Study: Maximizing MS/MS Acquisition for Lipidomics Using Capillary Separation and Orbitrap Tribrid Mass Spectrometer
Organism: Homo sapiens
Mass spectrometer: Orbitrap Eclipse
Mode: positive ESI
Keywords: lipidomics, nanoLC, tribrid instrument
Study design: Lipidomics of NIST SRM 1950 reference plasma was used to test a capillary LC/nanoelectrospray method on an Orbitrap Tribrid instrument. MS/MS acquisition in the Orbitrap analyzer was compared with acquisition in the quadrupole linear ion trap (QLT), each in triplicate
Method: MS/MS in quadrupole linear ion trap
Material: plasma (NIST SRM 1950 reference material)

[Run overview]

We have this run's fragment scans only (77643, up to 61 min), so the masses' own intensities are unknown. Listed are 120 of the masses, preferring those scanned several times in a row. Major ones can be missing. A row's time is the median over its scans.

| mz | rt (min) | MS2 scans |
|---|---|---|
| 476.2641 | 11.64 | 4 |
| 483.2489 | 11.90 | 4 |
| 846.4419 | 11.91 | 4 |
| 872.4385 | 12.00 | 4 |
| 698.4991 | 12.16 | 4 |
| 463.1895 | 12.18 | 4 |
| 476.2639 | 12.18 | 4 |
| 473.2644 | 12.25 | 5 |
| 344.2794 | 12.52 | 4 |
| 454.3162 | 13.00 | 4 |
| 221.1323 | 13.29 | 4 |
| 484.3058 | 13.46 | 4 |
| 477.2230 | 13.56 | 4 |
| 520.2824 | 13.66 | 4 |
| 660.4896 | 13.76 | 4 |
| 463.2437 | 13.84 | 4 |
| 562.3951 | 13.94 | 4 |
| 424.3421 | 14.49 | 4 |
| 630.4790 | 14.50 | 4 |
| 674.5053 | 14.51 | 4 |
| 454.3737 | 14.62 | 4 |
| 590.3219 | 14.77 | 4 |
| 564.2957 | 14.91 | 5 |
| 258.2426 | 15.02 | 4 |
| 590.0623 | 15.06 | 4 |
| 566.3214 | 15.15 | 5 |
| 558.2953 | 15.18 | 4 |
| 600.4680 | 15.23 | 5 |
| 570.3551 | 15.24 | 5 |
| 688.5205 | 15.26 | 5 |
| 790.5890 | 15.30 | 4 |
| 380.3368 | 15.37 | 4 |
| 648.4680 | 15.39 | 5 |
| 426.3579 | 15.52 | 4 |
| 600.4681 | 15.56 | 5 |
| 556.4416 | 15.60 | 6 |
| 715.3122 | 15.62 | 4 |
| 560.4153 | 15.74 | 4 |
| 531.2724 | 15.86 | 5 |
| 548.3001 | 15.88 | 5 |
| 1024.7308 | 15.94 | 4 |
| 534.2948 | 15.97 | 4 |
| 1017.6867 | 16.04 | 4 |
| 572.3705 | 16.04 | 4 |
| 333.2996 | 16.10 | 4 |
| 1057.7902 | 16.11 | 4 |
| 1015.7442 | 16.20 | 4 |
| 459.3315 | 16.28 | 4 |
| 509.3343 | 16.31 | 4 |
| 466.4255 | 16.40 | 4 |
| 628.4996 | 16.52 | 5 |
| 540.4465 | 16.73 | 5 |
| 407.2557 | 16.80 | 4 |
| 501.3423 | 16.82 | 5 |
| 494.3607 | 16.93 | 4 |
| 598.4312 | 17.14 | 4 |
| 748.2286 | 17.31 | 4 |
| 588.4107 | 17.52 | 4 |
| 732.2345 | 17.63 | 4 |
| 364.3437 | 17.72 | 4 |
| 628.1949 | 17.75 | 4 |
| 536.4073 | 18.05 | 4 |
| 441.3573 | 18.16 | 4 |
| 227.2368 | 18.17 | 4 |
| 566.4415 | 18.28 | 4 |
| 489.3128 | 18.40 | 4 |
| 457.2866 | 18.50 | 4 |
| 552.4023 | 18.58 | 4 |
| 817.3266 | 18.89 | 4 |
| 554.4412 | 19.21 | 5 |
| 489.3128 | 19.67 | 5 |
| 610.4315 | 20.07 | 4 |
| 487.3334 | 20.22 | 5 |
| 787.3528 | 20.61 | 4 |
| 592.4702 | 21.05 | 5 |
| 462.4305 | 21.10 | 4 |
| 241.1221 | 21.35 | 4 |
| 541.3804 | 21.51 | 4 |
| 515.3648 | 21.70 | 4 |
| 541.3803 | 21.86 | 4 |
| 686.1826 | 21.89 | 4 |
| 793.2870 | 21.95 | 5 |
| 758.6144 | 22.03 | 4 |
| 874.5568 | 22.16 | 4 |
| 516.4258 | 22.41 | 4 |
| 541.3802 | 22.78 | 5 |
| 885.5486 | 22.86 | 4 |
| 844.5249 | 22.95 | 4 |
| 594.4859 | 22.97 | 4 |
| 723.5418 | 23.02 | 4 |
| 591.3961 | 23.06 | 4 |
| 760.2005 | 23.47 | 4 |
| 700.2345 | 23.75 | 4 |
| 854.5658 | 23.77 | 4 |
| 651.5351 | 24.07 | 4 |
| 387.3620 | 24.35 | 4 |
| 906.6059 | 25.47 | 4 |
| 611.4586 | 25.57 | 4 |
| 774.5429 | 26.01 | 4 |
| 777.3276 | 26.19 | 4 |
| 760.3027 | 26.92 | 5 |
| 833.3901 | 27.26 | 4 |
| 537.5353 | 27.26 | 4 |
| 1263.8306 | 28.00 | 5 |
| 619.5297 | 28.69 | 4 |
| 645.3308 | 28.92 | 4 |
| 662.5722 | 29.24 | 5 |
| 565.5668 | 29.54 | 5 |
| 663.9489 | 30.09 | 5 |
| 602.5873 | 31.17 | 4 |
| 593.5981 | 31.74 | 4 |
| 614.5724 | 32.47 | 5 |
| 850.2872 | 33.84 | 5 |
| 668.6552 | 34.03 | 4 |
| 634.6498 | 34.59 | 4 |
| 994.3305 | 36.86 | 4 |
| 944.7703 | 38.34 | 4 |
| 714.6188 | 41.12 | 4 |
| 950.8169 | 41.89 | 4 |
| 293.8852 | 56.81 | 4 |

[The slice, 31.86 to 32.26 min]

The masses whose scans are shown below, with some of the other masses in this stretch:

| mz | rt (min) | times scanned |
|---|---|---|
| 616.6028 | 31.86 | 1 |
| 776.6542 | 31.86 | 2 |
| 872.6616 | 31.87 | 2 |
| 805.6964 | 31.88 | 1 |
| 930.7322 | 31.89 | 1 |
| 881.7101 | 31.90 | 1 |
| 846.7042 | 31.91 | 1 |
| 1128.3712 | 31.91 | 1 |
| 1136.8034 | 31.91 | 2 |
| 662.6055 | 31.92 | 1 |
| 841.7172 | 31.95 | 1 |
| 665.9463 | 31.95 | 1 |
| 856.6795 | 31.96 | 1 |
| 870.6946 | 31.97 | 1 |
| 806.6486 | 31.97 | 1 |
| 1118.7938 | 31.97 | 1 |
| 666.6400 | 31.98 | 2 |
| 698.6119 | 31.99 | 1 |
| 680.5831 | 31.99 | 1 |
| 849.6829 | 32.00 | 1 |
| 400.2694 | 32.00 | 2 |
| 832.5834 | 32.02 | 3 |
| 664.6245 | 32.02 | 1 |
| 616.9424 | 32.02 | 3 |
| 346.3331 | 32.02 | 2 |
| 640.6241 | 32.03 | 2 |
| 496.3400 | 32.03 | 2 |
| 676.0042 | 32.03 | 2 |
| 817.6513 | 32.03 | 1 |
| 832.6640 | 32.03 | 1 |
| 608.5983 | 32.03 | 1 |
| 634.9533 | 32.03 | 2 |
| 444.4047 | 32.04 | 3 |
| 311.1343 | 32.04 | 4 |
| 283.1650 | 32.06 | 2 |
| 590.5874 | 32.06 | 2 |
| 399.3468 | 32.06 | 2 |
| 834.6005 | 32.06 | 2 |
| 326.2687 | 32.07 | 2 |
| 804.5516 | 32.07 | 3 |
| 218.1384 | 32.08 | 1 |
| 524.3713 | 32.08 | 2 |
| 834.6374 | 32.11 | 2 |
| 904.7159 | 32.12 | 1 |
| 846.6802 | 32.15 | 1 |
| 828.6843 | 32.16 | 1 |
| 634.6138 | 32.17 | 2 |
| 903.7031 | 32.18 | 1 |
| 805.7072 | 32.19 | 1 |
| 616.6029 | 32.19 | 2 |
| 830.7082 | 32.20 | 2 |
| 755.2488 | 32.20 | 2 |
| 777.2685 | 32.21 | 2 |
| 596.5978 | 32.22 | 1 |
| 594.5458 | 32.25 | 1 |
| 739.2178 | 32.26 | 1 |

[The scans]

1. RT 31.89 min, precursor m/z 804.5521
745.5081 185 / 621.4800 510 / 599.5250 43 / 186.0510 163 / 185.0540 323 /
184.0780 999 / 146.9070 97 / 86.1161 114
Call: Tentative composition C46H79NO8P+.

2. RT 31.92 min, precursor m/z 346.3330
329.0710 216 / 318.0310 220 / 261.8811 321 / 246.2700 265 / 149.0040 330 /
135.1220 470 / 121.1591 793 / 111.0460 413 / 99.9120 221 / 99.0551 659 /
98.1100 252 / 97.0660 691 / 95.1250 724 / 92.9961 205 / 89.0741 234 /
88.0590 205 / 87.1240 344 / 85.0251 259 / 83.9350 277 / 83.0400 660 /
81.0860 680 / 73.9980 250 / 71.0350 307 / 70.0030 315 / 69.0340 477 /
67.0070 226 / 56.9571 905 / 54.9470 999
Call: No formula scored well. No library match.

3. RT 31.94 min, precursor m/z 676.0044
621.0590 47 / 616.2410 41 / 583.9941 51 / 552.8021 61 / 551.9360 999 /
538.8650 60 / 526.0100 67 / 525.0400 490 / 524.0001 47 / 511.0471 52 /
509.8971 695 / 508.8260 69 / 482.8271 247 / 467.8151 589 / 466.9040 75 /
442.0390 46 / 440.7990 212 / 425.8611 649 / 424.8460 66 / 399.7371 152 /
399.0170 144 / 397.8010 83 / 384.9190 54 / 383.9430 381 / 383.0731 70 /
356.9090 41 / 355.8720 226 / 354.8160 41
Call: Reads as inorganic or metal-containing ion. Confidence 0.65.

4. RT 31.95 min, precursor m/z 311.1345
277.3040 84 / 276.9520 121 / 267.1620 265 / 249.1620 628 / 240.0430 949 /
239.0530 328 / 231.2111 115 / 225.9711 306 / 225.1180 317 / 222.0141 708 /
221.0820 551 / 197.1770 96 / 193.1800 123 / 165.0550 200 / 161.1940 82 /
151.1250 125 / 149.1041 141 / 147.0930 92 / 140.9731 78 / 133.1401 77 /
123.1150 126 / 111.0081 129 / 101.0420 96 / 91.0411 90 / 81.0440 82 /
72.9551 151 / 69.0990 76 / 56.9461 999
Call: Reads as siloxane background ion. This scan alone may not settle the call. Confidence 0.93.

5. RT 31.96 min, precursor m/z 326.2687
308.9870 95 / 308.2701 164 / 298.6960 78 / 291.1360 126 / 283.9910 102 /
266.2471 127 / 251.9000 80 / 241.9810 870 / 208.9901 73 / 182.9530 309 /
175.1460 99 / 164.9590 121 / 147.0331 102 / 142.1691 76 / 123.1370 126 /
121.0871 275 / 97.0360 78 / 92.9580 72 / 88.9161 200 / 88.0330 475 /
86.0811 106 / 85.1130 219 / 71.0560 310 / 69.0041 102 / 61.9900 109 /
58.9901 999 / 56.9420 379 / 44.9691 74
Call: Neutral losses: C2H4O2 to 266.2471. No formula scored well. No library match.

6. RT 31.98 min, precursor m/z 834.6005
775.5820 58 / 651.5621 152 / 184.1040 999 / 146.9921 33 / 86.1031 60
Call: Tentative composition C48H85NO8P+. Much of the strong signal is not assigned to this ion.

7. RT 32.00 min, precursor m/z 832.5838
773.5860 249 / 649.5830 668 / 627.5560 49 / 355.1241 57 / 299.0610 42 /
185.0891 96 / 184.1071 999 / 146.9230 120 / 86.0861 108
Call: Tentative composition C48H83NO8P+. This scan alone may not settle the call.

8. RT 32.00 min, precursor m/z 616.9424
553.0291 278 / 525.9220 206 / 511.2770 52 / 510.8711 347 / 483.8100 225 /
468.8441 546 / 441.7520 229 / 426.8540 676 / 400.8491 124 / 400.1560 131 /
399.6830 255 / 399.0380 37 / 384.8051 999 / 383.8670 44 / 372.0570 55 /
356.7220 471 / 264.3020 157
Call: Reads as inorganic or metal-containing ion. Confidence 0.65.

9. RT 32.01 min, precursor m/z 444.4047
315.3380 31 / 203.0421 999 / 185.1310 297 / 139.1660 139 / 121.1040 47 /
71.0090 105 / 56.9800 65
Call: Ion formula C26H54NO4+; adduct and structure open. This scan alone may not settle the call. Much of the strong signal is not assigned to this ion.

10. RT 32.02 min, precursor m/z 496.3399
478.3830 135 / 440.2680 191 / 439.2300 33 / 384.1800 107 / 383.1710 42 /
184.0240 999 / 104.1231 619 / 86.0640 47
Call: Tentative composition C24H51NO7P+. This scan alone may not settle the call.

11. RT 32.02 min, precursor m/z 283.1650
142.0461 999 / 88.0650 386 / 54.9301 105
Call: Tentative composition C14H23N2O4+. This scan alone may not settle the call. Much of the strong signal is not assigned to this ion.

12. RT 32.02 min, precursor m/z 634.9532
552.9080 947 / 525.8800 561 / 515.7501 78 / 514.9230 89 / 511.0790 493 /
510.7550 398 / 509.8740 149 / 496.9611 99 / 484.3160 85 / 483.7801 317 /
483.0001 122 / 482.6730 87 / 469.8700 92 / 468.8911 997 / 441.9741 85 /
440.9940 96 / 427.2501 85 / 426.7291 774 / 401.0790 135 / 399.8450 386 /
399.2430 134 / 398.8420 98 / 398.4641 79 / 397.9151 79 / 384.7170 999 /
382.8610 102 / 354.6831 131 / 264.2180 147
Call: Reads as inorganic or metal-containing ion. Confidence 0.65.

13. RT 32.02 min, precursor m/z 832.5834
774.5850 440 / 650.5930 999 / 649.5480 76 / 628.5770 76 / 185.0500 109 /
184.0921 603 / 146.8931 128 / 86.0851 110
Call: Tentative composition C48H83NO8P+. This scan alone may not settle the call.

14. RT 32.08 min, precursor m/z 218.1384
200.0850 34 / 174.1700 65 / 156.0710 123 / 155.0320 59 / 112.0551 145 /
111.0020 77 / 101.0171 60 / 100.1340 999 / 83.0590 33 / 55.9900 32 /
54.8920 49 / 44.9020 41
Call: Tentative composition C10H20NO4+. Much of the strong signal is not assigned to this ion.

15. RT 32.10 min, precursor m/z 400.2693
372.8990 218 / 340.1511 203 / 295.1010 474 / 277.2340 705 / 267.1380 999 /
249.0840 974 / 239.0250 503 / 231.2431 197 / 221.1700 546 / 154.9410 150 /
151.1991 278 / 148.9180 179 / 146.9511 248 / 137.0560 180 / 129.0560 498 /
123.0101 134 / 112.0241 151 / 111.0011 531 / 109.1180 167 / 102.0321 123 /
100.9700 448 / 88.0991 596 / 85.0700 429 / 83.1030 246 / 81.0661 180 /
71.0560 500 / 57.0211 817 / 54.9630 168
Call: Tentative composition C21H38NO6+. Much of the strong signal is not assigned to this ion.

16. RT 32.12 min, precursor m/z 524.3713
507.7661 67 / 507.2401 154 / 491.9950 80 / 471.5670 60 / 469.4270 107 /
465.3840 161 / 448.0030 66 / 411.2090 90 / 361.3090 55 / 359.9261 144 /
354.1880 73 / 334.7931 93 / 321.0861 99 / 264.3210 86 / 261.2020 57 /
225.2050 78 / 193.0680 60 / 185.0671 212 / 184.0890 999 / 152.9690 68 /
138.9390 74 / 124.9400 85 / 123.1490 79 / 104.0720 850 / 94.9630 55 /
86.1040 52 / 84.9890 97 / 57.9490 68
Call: Tentative composition C26H55NO7P+.

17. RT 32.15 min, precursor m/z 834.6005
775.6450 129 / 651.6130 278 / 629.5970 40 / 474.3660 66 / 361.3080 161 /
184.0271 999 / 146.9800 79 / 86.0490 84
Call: A weak lead: PC 40:6, C48H84NO8P, [M+H]+. This scan alone may not settle the call. Confidence 0.60.
Fragment ions: 361.3080: C24H41O2+ | 184.0271: C8H9O3P+•

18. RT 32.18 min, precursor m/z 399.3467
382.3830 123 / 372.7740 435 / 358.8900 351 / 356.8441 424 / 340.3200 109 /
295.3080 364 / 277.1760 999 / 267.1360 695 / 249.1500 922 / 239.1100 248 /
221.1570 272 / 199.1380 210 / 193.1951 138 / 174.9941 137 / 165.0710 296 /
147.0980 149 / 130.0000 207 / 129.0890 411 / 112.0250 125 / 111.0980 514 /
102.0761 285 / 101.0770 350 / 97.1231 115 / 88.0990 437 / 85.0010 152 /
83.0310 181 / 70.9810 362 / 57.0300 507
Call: No formula scored well. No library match.

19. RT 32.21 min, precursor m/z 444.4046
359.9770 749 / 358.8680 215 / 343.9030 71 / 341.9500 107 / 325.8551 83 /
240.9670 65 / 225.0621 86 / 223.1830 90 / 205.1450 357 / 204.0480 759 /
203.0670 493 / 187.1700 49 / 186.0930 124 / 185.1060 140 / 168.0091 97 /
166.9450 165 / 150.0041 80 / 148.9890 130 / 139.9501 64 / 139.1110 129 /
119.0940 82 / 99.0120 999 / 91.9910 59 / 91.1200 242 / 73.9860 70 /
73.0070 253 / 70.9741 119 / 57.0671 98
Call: Ion formula C26H54NO4+; adduct and structure open. This scan alone may not settle the call. Much of the strong signal is not assigned to this ion.

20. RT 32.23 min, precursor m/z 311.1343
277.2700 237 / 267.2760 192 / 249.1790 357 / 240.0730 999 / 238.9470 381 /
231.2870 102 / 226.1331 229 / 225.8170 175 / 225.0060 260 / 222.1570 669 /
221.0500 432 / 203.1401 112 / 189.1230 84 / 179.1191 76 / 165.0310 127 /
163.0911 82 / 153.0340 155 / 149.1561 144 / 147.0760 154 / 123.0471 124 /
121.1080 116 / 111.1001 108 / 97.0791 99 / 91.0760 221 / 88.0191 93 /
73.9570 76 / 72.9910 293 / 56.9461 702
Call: Reads as siloxane background ion. This scan alone may not settle the call. Confidence 0.93.

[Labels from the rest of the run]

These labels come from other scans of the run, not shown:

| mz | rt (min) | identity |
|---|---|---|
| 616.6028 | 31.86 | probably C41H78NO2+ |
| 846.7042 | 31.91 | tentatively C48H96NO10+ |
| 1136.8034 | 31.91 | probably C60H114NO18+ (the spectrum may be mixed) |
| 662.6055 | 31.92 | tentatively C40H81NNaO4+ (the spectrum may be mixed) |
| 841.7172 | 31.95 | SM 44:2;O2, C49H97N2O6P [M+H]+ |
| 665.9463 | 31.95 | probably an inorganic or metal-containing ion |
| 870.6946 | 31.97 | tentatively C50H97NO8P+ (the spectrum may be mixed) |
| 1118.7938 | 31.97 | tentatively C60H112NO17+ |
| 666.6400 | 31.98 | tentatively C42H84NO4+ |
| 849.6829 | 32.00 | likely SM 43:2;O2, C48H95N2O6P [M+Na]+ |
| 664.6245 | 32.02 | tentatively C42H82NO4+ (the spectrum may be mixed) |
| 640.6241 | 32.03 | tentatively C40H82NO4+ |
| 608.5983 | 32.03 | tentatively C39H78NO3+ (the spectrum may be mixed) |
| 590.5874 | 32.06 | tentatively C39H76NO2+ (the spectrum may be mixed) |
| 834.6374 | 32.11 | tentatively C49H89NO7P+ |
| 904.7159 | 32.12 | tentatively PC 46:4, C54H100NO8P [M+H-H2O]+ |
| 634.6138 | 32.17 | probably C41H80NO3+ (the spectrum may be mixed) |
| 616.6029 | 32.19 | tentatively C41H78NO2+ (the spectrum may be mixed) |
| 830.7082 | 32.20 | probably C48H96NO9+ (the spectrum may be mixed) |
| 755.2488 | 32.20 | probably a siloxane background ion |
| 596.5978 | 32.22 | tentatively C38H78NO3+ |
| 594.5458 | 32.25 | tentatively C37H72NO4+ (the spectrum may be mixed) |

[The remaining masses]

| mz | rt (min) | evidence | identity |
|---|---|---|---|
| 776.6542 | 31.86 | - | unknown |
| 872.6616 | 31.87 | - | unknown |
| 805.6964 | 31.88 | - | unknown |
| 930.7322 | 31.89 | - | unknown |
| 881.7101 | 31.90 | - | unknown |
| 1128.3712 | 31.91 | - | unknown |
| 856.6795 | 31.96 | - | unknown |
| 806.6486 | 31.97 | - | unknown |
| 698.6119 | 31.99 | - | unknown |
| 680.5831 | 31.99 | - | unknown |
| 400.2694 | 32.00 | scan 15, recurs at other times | tentatively C21H38NO6+ (the spectrum may be mixed) (perhaps background, or a peak's tail) |
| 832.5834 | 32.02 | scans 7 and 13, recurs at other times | tentatively C48H83NO8P+ (perhaps background, or a peak's tail) |
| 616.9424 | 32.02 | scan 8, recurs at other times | probably an inorganic or metal-containing ion (perhaps background, or a peak's tail) |
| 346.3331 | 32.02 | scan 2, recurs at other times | unknown (perhaps background, or a peak's tail) |
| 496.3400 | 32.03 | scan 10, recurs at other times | tentatively C24H51NO7P+ (perhaps background, or a peak's tail) |
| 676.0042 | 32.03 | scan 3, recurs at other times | probably an inorganic or metal-containing ion (perhaps background, or a peak's tail) |
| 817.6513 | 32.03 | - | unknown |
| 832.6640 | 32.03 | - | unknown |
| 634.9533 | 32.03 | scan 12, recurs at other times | probably an inorganic or metal-containing ion (perhaps background, or a peak's tail) |
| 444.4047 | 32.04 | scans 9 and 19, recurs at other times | probably C26H54NO4+ (the spectrum may be mixed) (perhaps background, or a peak's tail) |
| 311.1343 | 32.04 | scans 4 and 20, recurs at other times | probably a siloxane background ion (perhaps background, or a peak's tail) |
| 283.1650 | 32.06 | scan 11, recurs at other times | tentatively C14H23N2O4+ (the spectrum may be mixed) (perhaps background, or a peak's tail) |
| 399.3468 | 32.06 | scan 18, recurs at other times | unknown (perhaps background, or a peak's tail) |
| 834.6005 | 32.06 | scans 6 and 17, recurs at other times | tentatively PC 40:6, C48H84NO8P [M+H]+ (perhaps background, or a peak's tail) |
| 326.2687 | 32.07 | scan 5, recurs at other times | unknown (perhaps background, or a peak's tail) |
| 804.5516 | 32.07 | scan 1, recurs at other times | tentatively C46H79NO8P+ (perhaps background, or a peak's tail) |
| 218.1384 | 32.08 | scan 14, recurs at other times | tentatively C10H20NO4+ (the spectrum may be mixed) (perhaps background, or a peak's tail) |
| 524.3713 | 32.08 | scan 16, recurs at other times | tentatively C26H55NO7P+ (perhaps background, or a peak's tail) |
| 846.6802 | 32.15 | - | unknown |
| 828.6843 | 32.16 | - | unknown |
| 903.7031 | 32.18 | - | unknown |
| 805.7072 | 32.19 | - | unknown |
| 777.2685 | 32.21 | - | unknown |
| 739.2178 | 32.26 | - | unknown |